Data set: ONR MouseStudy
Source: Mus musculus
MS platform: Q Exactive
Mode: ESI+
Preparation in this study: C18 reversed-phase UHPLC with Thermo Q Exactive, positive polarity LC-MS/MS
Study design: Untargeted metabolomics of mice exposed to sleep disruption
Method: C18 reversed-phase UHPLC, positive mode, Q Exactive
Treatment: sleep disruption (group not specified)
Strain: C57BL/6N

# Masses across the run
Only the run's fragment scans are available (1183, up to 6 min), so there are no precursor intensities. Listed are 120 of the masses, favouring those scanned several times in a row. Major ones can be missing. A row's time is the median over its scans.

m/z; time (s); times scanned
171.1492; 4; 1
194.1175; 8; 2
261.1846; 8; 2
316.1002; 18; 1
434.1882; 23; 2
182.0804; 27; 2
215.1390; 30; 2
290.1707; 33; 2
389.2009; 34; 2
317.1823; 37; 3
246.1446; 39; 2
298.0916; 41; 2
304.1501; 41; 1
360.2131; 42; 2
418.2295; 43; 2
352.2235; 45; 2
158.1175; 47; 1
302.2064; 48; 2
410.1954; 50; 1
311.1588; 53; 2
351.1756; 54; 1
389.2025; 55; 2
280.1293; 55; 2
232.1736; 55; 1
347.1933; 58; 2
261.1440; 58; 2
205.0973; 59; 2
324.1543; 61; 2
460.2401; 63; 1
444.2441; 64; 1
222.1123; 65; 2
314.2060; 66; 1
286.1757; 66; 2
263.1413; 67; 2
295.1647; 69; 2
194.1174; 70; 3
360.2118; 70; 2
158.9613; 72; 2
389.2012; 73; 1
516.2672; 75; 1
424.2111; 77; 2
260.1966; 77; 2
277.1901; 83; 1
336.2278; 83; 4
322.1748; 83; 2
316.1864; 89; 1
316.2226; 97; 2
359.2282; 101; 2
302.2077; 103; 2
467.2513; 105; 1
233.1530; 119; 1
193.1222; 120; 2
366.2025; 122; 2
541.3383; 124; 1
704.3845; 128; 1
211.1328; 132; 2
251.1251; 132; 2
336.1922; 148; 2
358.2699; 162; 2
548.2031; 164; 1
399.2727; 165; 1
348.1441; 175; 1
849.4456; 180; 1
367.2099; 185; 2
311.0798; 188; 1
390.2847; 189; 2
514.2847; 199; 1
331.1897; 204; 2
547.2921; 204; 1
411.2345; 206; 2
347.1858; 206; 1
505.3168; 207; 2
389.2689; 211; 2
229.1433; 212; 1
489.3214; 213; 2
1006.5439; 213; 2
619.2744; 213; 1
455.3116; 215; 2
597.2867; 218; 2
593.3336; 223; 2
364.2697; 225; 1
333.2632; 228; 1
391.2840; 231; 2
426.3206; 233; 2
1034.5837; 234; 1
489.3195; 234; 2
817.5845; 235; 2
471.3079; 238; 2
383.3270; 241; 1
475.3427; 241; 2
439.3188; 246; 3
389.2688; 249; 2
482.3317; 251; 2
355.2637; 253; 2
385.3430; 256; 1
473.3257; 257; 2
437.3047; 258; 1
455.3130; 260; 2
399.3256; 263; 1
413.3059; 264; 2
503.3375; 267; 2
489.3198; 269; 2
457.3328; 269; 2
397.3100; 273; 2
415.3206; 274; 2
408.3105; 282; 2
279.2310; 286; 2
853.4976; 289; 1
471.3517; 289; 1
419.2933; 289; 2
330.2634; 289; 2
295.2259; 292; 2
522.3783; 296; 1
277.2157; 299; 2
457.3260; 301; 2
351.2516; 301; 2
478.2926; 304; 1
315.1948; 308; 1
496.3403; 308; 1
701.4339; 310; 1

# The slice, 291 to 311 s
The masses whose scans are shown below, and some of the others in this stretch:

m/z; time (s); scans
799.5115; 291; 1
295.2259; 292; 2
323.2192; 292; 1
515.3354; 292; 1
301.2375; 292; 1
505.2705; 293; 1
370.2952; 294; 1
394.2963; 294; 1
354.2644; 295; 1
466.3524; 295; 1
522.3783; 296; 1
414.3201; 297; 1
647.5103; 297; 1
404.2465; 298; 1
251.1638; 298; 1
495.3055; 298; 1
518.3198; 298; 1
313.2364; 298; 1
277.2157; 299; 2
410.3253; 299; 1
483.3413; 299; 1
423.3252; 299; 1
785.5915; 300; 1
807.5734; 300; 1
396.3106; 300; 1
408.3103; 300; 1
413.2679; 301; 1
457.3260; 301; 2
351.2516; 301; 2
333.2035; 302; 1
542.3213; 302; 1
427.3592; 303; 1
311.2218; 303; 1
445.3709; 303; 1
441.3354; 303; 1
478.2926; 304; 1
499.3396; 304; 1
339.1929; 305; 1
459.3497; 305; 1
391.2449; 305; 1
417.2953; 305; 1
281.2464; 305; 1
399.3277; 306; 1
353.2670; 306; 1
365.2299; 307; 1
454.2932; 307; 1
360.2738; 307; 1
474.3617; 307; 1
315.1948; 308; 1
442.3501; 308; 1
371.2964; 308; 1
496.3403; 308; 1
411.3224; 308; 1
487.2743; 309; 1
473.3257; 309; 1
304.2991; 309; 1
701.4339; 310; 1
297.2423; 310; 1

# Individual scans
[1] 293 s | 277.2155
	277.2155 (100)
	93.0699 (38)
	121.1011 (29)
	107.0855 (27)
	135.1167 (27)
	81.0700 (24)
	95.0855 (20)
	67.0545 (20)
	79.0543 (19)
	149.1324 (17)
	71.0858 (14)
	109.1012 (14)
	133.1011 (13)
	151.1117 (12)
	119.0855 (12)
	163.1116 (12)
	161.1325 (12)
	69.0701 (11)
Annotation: The ion is C18H29O2+.
Annotated peaks:
- 67.0545: C5H7+
- 69.0701: C5H9+
- 71.0858: C5H11+
- 79.0543: C6H7+
- 81.0700: C6H9+
- 93.0699: C7H9+
- 95.0855: C7H11+
- 107.0855: C8H11+
- 109.1012: C8H13+
- 119.0855: C9H11+
- 121.1011: C9H13+
- 133.1011: C10H13+
- 135.1167: C10H15+
- 149.1324: C11H17+
- 151.1117: C10H15O+
- 161.1325: C12H17+
- 163.1116: C11H15O+
- 277.2155: C18H29O2+ precursor

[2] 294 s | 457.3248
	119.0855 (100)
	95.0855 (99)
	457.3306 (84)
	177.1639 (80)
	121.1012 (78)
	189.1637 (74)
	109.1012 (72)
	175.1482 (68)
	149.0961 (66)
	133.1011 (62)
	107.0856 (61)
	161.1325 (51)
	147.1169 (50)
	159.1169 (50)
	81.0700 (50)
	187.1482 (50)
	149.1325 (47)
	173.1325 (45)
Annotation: Formula only (level 4): ion C30H43F2O+; adduct uncertain.
Annotated peaks:
- 81.0700: C6H9+
- 95.0855: C7H11+
- 107.0856: C8H11+
- 109.1012: C8H13+
- 119.0855: C9H11+
- 121.1012: C9H13+
- 133.1011: C10H13+
- 147.1169: C11H15+
- 149.0961: C10H13O+
- 149.1325: C11H17+
- 161.1325: C12H17+
- 457.3306: C30H43F2O+ precursor

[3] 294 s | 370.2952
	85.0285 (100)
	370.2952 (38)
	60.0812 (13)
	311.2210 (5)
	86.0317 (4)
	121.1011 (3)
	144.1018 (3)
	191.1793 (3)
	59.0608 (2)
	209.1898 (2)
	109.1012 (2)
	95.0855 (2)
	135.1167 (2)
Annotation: Lipid: CAR 14:1 (C21H39NO4, [M+H]+). The chain is known only by its carbons and double bonds.
Annotated peaks:
- 60.0812: C3H10N+
- 85.0285: C4H5O2+
- 311.2210: C18H31O4+ loss of C3H9N
- 370.2952: C21H40NO4+ precursor

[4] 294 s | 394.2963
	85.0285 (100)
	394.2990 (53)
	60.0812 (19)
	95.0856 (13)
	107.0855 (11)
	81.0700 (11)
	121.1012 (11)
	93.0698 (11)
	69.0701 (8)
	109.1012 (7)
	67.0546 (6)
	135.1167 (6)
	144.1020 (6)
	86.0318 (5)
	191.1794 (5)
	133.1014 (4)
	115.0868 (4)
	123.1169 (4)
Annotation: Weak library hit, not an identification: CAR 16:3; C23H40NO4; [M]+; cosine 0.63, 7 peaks. Candidate ion formulas, none certain: C23H40NO4+ 0.55. If C23H40NO4+: assigned product ions: 191.1794 C14H23+, 144.1020 C7H14NO2+, 135.1167 C10H15+, 133.1014 C10H13+, 123.1169 C9H15+, 121.1012 C9H13+, 109.1012 C8H13+, 107.0855 C8H11+, 95.0856 C7H11+, 93.0698 C7H9+, 85.0285 C4H5O2+, 81.0700 C6H9+, 69.0701 C5H9+, 67.0546 C5H7+, 60.0812 C3H10N+.

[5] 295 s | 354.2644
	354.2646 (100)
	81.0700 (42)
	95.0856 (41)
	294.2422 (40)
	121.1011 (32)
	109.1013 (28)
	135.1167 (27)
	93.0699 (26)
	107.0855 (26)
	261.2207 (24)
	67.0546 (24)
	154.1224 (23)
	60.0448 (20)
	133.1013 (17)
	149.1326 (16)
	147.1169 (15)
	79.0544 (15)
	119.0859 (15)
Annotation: The ion is C20H36NO4+.
Annotated peaks:
- 60.0448: C2H6NO+
- 67.0546: C5H7+
- 79.0544: C6H7+
- 81.0700: C6H9+
- 93.0699: C7H9+
- 95.0856: C7H11+
- 107.0855: C8H11+
- 109.1013: C8H13+
- 119.0859: C9H11+
- 121.1011: C9H13+
- 133.1013: C10H13+
- 135.1167: C10H15+
- 147.1169: C11H15+
- 149.1326: C11H17+
- 154.1224: C9H16NO+
- 261.2207: C18H29O+ loss of C2H7NO3
- 294.2422: C18H32NO2+ loss of C2H4O2
- 354.2646: C20H36NO4+ precursor

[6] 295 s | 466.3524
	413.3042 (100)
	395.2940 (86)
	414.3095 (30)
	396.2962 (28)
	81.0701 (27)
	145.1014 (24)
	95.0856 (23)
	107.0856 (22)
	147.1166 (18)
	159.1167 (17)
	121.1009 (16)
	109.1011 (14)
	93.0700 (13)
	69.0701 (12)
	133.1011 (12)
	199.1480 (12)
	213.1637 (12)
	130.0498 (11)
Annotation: C27H48NO5+; most likely C27H44O5 as [M+NH4]+. No structure assigned.
Candidates for C27H44O5 [M+NH4]+, with the chance of each:
- 0.16 CC(=CCCC(C)C1CCC2C3C(O)CC4CC(O)CCC4(C)C3CC(O)C12C)C(=O)O
- 0.07 C=CCC1C(O)C2C(CC(O)C3(C)C(C(C)CCC(=O)O)CCC23)C2(C)CCC(O)CC12
- 0.77 other
Annotated peaks:
- 69.0701: C5H9+
- 81.0701: C6H9+
- 93.0700: C7H9+
- 95.0856: C7H11+
- 107.0856: C8H11+
- 109.1011: C8H13+
- 121.1009: C9H13+
- 133.1011: C10H13+
- 145.1014: C11H13+
- 147.1166: C11H15+
- 159.1167: C12H15+
- 199.1480: C15H19+
- 213.1637: C16H21+
- 395.2940: C27H39O2+
- 413.3042: C27H41O3+ loss of 2 H2O + NH3

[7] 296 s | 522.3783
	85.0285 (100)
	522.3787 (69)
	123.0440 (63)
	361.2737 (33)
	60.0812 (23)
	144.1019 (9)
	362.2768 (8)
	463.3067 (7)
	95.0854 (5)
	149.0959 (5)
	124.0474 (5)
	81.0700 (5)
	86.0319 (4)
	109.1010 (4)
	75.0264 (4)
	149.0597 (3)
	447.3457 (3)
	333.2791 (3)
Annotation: C30H52NO6+; most likely C30H51NO6 as [M+H]+. No structure assigned.
Candidates for C30H51NO6 [M+H]+, with the chance of each:
- 0.18 C[N+](C)(C)CC(CC(=O)[O-])OC(=O)CCCCCCCCCCCCCCCCc1cc(O)cc(O)c1 (in silico)
- 0.03 CC(CCCCCCCCCCCCCCc1cc(O)cc(O)c1)C(=O)OC(CC(=O)[O-])C[N+](C)(C)C (in silico)
- 0.79 other
Annotated peaks:
- 60.0812: C3H10N+
- 81.0700: C6H9+
- 85.0285: C4H5O2+
- 95.0854: C7H11+
- 123.0440: C7H7O2+
- 144.1019: C7H14NO2+
- 149.0959: C10H13O+
- 361.2737: C23H37O3+
- 463.3067: C27H43O6+ loss of C3H9N
- 522.3787: C30H52NO6+ precursor

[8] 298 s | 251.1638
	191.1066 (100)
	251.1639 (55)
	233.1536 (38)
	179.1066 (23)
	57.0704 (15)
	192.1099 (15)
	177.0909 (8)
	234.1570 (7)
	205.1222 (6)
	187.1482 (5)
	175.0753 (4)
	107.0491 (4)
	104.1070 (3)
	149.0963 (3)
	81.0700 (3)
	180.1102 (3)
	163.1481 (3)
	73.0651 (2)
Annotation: The ion is C15H23O3+.
Annotated peaks:
- 57.0704: C4H9+
- 177.0909: C11H13O2+ loss of C4H10O
- 179.1066: C11H15O2+ loss of C4H8O
- 187.1482: C14H19+ loss of CH2O2 + H2O
- 191.1066: C12H15O2+ loss of C3H8O
- 205.1222: C13H17O2+ loss of C2H6O
- 233.1536: C15H21O2+ loss of H2O
- 251.1639: C15H23O3+ precursor

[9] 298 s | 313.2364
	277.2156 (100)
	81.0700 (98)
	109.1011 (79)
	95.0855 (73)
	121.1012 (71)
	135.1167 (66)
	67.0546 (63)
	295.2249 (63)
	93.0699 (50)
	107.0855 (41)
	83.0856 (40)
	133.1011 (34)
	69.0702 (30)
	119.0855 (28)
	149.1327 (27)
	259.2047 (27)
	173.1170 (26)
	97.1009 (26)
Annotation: Level 3: related to FA 18:2;O, with +O (+15.9949 Da). (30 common, 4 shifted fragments) Ion C18H33O4+, neutral C18H32O4. Likely change: an extra oxygen (hydroxylated or oxidized form). The formula is firmer than the structure.
Annotated peaks:
- 67.0546: C5H7+
- 69.0702: C5H9+
- 81.0700: C6H9+
- 83.0856: C6H11+
- 93.0699: C7H9+
- 95.0855: C7H11+
- 97.1009: C7H13+
- 107.0855: C8H11+
- 109.1011: C8H13+
- 119.0855: C9H11+
- 121.1012: C9H13+
- 133.1011: C10H13+
- 135.1167: C10H15+
- 149.1327: C11H17+
- 259.2047: C18H27O+ loss of 3 H2O
- 277.2156: C18H29O2+ loss of 2 H2O
- 295.2249: C18H31O3+ loss of H2O

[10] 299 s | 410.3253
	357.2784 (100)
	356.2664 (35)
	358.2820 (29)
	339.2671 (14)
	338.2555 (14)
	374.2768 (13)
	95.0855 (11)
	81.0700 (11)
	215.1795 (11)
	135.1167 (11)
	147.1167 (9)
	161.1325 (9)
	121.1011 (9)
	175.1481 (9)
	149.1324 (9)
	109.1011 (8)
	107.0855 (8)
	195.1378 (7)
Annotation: [M+NH4]+ of C24H40O4; probably Deoxycholic acid, CC(CCC(=O)O)C1CCC2C3CCC4CC(O)CCC4(C)C3CC(O)C12C or a near isomer.
Candidates for C24H40O4 [M+NH4]+, with the chance of each:
- 0.40 Deoxycholic acid, CC(CCC(=O)O)C1CCC2C3CCC4CC(O)CCC4(C)C3CC(O)C12C
- 0.08 Hyodeoxycholic acid, CC(CCC(=O)O)C1CCC2C3CC(O)C4CC(O)CCC4(C)C3CCC12C
- 0.08 ChenoDeoxyCholic acid, CC(CCC(=O)O)C1CCC2C3C(O)CC4CC(O)CCC4(C)C3CCC12C
- 0.04 CC(CCC(=O)O)C1CCC2C3CCC4CC(O)CCC4(C)C3C(O)CC12C
- 0.04 11beta,12beta-Dihydroxy-5beta-cholan-24-oic Acid, CC(CCC(=O)O)C1CCC2C3CCC4CCCCC4(C)C3C(O)C(O)C12C
- 0.36 other
Annotated peaks:
- 81.0700: C6H9+
- 95.0855: C7H11+
- 107.0855: C8H11+
- 109.1011: C8H13+
- 121.1011: C9H13+
- 135.1167: C10H15+
- 147.1167: C11H15+
- 149.1324: C11H17+
- 161.1325: C12H17+
- 175.1481: C13H19+
- 195.1378: C12H19O2+
- 215.1795: C16H23+
- 339.2671: C24H35O+
- 357.2784: C24H37O2+ loss of 2 H2O + NH3

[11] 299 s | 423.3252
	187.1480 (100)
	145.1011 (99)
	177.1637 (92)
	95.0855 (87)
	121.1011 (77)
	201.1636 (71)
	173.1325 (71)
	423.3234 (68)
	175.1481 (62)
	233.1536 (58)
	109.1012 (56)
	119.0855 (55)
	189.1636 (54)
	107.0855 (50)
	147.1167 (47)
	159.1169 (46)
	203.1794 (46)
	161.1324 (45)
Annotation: The ion is C29H43O2+.
Annotated peaks:
- 95.0855: C7H11+
- 107.0855: C8H11+
- 109.1012: C8H13+
- 119.0855: C9H11+
- 121.1011: C9H13+
- 145.1011: C11H13+
- 147.1167: C11H15+
- 159.1169: C12H15+
- 161.1324: C12H17+
- 173.1325: C13H17+
- 175.1481: C13H19+
- 177.1637: C13H21+
- 187.1480: C14H19+
- 189.1636: C14H21+
- 201.1636: C15H21+
- 203.1794: C15H23+
- 233.1536: C15H21O2+
- 423.3234: C29H43O2+ precursor

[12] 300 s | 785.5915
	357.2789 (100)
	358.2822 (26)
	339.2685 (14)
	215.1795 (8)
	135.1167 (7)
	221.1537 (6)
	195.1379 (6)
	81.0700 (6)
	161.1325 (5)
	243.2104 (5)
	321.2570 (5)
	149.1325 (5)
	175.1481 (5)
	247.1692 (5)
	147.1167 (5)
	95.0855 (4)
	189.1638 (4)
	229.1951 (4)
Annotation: Comes out with scan 10, and the two masses fit one molecule, C24H40O4, as [M+NH4]+ there and [2M+H]+ here. The ion is then C48H81O8+.
Annotated peaks:
- 81.0700: C6H9+
- 95.0855: C7H11+
- 135.1167: C10H15+
- 147.1167: C11H15+
- 149.1325: C11H17+
- 161.1325: C12H17+
- 175.1481: C13H19+
- 189.1638: C14H21+
- 195.1379: C12H19O2+
- 215.1795: C16H23+
- 221.1537: C14H21O2+
- 229.1951: C17H25+
- 243.2104: C18H27+
- 247.1692: C16H23O2+
- 321.2570: C24H33+
- 339.2685: C24H35O+
- 357.2789: C24H37O2+

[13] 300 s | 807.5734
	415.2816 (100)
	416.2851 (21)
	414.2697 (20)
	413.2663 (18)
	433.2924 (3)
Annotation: Comes out with scan 10, and the two masses fit one molecule, C24H40O4, as [M+NH4]+ there and [2M+Na]+ here. The ion is then C48H80NaO8+.

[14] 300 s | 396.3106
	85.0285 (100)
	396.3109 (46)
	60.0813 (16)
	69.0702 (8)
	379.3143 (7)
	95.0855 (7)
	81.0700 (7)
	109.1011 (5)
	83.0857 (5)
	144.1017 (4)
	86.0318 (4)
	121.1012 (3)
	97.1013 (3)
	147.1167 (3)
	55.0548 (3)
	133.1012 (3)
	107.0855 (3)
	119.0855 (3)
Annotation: The ion is C23H42NO4+.
Annotated peaks:
- 60.0813: C3H10N+
- 69.0702: C5H9+
- 81.0700: C6H9+
- 83.0857: C6H11+
- 85.0285: C4H5O2+
- 95.0855: C7H11+
- 109.1011: C8H13+
- 144.1017: C7H14NO2+
- 396.3109: C23H42NO4+ precursor

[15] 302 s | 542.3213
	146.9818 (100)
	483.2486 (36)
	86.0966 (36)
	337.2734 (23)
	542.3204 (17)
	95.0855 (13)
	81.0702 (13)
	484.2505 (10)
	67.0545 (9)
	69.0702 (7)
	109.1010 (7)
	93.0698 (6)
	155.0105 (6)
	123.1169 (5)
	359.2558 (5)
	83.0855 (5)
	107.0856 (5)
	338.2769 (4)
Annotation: C26H50NNaO7P+; most likely C26H50NO7P as [M+Na]+. No structure assigned. Likely class: Glycerophospholipids.
Annotated peaks:
- 67.0545: C5H7+
- 69.0702: C5H9+
- 81.0702: C6H9+
- 83.0855: C6H11+
- 86.0966: C5H12N+
- 93.0698: C7H9+
- 95.0855: C7H11+
- 107.0856: C8H11+
- 109.1010: C8H13+
- 123.1169: C9H15+
- 146.9818: C2H5NaO4P+
- 483.2486: C23H41NaO7P+ loss of C3H9N
- 542.3204: C26H50NNaO7P+ precursor

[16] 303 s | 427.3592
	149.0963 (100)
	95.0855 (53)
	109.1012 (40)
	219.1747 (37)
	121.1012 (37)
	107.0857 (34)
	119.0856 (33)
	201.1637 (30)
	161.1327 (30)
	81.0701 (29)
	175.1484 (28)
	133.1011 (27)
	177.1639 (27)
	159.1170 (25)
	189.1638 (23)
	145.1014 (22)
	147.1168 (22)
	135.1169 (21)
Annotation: The ion is C29H47O2+. Likely class: Prenol lipids.
Annotated peaks:
- 81.0701: C6H9+
- 95.0855: C7H11+
- 107.0857: C8H11+
- 109.1012: C8H13+
- 119.0856: C9H11+
- 121.1012: C9H13+
- 133.1011: C10H13+
- 135.1169: C10H15+
- 145.1014: C11H13+
- 147.1168: C11H15+
- 149.0963: C10H13O+
- 159.1170: C12H15+
- 161.1327: C12H17+
- 175.1484: C13H19+
- 177.1639: C13H21+
- 189.1638: C14H21+
- 201.1637: C15H21+
- 219.1747: C15H23O+

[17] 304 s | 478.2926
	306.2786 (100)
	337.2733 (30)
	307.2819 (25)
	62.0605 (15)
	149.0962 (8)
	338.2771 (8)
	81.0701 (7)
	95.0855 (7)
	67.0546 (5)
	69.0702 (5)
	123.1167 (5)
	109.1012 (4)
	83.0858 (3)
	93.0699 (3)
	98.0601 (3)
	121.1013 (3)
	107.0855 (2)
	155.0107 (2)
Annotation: Fragments are those of a lysophosphatidylethanolamine. Mass fits LPE 18:2, C23H44NO7P, as [M+H]+.
Annotated peaks:
- 62.0605: C2H8NO+
- 67.0546: C5H7+
- 69.0702: C5H9+
- 81.0701: C6H9+
- 95.0855: C7H11+
- 109.1012: C8H13+
- 123.1167: C9H15+
- 149.0962: C10H13O+
- 306.2786: C20H36NO+
- 337.2733: C21H37O3+

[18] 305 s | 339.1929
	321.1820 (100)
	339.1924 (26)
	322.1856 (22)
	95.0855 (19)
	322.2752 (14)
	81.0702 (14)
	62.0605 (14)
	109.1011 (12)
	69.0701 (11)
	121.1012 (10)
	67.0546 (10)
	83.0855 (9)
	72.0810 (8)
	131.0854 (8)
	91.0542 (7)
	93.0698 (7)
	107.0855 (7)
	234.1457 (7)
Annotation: C20H28NaO3+; most likely C20H28O3 as [M+Na]+. No structure assigned.
Candidates for C20H28O3 [M+Na]+, with the chance of each:
- 0.18 CC(C)(O)c1ccc2c(c1)CCC1C(C)(C(=O)O)CCCC21C
- 0.06 CC1CCC2CC3=C(C(=O)O)C(C=O)CC31C2(C)C1CCCC1
- 0.04 CC(C)c1ccc2c(c1)C(O)CC1C(C)(C(=O)O)CCCC21C
- 0.72 other
Annotated peaks:
- 67.0546: C5H7+
- 69.0701: C5H9+
- 81.0702: C6H9+
- 83.0855: C6H11+
- 91.0542: C7H7+
- 93.0698: C7H9+
- 95.0855: C7H11+
- 107.0855: C8H11+
- 109.1011: C8H13+
- 121.1012: C9H13+
- 131.0854: C10H11+
- 321.1820: C20H26NaO2+ loss of H2O
- 339.1924: C20H28NaO3+ precursor

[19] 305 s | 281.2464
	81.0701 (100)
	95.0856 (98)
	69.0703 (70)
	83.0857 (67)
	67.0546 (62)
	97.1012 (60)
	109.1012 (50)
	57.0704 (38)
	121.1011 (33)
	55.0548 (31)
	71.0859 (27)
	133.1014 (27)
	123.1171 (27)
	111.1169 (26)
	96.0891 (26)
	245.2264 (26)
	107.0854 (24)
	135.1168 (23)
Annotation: The ion is C18H33O2+. Likely class: Fatty Acyls.
Annotated peaks:
- 55.0548: C4H7+
- 57.0704: C4H9+
- 67.0546: C5H7+
- 69.0703: C5H9+
- 71.0859: C5H11+
- 81.0701: C6H9+
- 83.0857: C6H11+
- 95.0856: C7H11+
- 97.1012: C7H13+
- 107.0854: C8H11+
- 109.1012: C8H13+
- 111.1169: C8H15+
- 121.1011: C9H13+
- 123.1171: C9H15+
- 133.1014: C10H13+
- 135.1168: C10H15+
- 245.2264: C18H29+ loss of 2 H2O

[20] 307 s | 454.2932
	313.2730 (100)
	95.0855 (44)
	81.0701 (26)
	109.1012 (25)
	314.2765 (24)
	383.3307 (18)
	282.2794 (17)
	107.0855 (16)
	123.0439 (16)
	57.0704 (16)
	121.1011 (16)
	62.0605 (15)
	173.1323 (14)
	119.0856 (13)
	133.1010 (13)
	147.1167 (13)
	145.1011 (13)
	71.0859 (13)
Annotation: lysophosphatidylethanolamine; LPE 16:0; C21H44NO7P; [M+H]+. The spectrum gives chain length, not branching or attachment site.
Annotated peaks:
- 57.0704: C4H9+
- 62.0605: C2H8NO+
- 71.0859: C5H11+
- 81.0701: C6H9+
- 95.0855: C7H11+
- 107.0855: C8H11+
- 109.1012: C8H13+
- 119.0856: C9H11+
- 121.1011: C9H13+
- 123.0439: C7H7O2+
- 133.1010: C10H13+
- 145.1011: C11H13+
- 147.1167: C11H15+
- 173.1323: C13H17+
- 282.2794: C18H36NO+
- 313.2730: C19H37O3+

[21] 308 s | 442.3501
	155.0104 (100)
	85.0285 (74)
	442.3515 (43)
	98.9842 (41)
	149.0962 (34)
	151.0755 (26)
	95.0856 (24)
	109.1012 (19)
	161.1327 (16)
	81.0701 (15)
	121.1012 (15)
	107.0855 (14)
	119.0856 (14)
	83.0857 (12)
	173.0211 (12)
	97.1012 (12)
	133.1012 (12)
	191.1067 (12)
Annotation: Level 3: CAR 18:1;O | C25H47NO5 | [M+H]+. Only the carbons, unsaturation and extra oxygens of the chain are known.
Annotated peaks:
- 81.0701: C6H9+
- 83.0857: C6H11+
- 85.0285: C4H5O2+
- 95.0856: C7H11+
- 97.1012: C7H13+
- 107.0855: C8H11+
- 109.1012: C8H13+
- 119.0856: C9H11+
- 121.1012: C9H13+
- 133.1012: C10H13+
- 149.0962: C10H13O+
- 151.0755: C9H11O2+
- 161.1327: C12H17+
- 191.1067: C12H15O2+
- 442.3515: C25H48NO5+ precursor

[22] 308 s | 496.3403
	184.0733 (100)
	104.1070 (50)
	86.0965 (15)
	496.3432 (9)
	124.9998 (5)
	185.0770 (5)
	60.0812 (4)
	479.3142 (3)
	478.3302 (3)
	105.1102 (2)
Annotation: LPC 16:0, C24H50NO7P, [M+H]+; lysophosphatidylcholine by its class-specific fragments. The spectrum gives chain length, not branching or attachment site.
Annotated peaks:
- 60.0812: C3H10N+
- 86.0965: C5H12N+
- 104.1070: C5H14NO+
- 124.9998: C2H6O4P+
- 184.0733: C5H15NO4P+
- 496.3432: C24H51NO7P+ precursor

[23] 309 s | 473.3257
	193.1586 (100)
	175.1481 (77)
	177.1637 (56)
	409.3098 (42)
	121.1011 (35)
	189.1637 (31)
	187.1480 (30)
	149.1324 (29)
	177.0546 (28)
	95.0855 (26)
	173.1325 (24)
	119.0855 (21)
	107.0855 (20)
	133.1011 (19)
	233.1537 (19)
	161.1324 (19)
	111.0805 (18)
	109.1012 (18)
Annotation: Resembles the [M+H]+ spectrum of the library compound (C=C(C)C1CCC2(C(=O)O)CCC3(C)C(CCC4C5(C)CCC(=O)C(C)(C)C5C(O)CC43C)C12, m/z 471.3469); the precursor differs by +O -CH2. (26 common, 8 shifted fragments) Likely C29H44O5, observed as [M+H]+. The scaffold is a hypothesis.
Annotated peaks:
- 95.0855: C7H11+
- 107.0855: C8H11+
- 109.1012: C8H13+
- 111.0805: C7H11O+
- 119.0855: C9H11+
- 121.1011: C9H13+
- 133.1011: C10H13+
- 149.1324: C11H17+
- 161.1324: C12H17+
- 173.1325: C13H17+
- 175.1481: C13H19+
- 177.1637: C13H21+
- 187.1480: C14H19+
- 189.1637: C14H21+
- 193.1586: C13H21O+
- 233.1537: C15H21O2+
- 409.3098: C28H41O2+ loss of CH2O2 + H2O

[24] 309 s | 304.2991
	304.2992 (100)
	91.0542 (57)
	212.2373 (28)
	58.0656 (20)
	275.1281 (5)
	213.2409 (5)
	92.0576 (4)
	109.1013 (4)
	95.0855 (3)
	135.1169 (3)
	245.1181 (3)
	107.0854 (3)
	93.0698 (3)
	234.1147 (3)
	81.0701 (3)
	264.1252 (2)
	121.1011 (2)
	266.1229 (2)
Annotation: Benzododecinium, CCCCCCCCCCCC[N+](C)(C)Cc1ccccc1 or a close isomer (C21H38N, [M]+).
Annotated peaks:
- 58.0656: C3H8N+
- 81.0701: C6H9+
- 91.0542: C7H7+
- 93.0698: C7H9+
- 95.0855: C7H11+
- 107.0854: C8H11+
- 109.1013: C8H13+
- 121.1011: C9H13+
- 135.1169: C10H15+
- 212.2373: C14H30N+ loss of C7H8
- 304.2992: C21H38N+ precursor

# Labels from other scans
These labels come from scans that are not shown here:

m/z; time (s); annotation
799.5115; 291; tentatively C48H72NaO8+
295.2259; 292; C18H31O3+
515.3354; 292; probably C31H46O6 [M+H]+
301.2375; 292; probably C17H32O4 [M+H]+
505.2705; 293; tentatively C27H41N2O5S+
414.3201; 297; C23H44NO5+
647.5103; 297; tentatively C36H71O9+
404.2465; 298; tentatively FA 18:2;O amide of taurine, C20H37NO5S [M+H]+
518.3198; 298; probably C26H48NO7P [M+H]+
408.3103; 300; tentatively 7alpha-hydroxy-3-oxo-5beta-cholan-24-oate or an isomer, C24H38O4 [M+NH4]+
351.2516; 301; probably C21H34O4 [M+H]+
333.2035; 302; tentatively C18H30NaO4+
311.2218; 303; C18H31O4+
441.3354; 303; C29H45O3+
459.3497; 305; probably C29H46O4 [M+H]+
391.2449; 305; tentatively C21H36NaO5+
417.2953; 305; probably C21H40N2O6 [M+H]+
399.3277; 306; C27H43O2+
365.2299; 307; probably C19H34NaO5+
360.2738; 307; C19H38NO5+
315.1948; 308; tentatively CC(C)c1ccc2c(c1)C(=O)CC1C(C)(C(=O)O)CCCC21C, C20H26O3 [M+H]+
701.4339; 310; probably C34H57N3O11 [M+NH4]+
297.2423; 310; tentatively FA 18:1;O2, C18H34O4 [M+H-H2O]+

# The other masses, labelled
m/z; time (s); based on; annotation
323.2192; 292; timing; probably [M+Na]+ of the molecule that gives 301.2375 (C17H32O4)
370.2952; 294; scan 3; CAR 14:1, C21H39NO4 [M+H]+
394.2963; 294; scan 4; unknown
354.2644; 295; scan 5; C20H36NO4+
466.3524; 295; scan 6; probably C27H44O5 [M+NH4]+
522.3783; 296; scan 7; probably C30H51NO6 [M+H]+
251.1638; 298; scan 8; C15H23O3+
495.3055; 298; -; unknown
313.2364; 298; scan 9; C18H33O4+
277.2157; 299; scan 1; C18H29O2+
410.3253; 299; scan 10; likely Deoxycholic acid or an isomer, C24H40O4 [M+NH4]+
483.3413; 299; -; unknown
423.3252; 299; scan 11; C29H43O2+
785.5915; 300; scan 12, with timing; probably [2M+H]+ of the molecule that gives 410.3253 (likely Deoxycholic acid or an isomer)
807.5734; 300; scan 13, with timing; probably [2M+Na]+ of the molecule that gives 410.3253 (likely Deoxycholic acid or an isomer)
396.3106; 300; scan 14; C23H42NO4+
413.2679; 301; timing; probably [M+Na]+ of the molecule that gives 408.3103 (tentatively 7alpha-hydroxy-3-oxo-5beta-cholan-24-oate or an isomer)
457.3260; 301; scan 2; C30H43F2O+
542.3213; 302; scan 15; probably C26H50NO7P [M+Na]+
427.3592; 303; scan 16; C29H47O2+
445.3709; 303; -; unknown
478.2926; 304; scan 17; LPE 18:2, C23H44NO7P [M+H]+
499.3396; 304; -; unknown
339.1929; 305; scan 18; probably C20H28O3 [M+Na]+
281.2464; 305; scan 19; C18H33O2+
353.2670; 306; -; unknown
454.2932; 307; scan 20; LPE 16:0, C21H44NO7P [M+H]+
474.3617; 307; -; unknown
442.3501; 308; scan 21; CAR 18:1;O, C25H47NO5 [M+H]+
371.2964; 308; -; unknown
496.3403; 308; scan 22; LPC 16:0, C24H50NO7P [M+H]+
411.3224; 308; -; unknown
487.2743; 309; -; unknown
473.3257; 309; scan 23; probably C29H44O5 [M+H]+
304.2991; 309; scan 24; Benzododecinium or an isomer, C21H38N [M]+, usually a lab contaminant

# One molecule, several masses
- At 292 s, 2 masses probably come from one molecule, C17H32O4: 301.2375 [M+H]+ and 323.2192 [M+Na]+.
- At 299 s, 3 masses probably come from one molecule, likely Deoxycholic acid or an isomer (C24H40O4): 410.3253 [M+NH4]+, 785.5915 [2M+H]+ and 807.5734 [2M+Na]+.
- At 300 s, 2 masses probably come from one molecule, tentatively 7alpha-hydroxy-3-oxo-5beta-cholan-24-oate or an isomer (C24H38O4): 408.3103 [M+NH4]+ and 413.2679 [M+Na]+.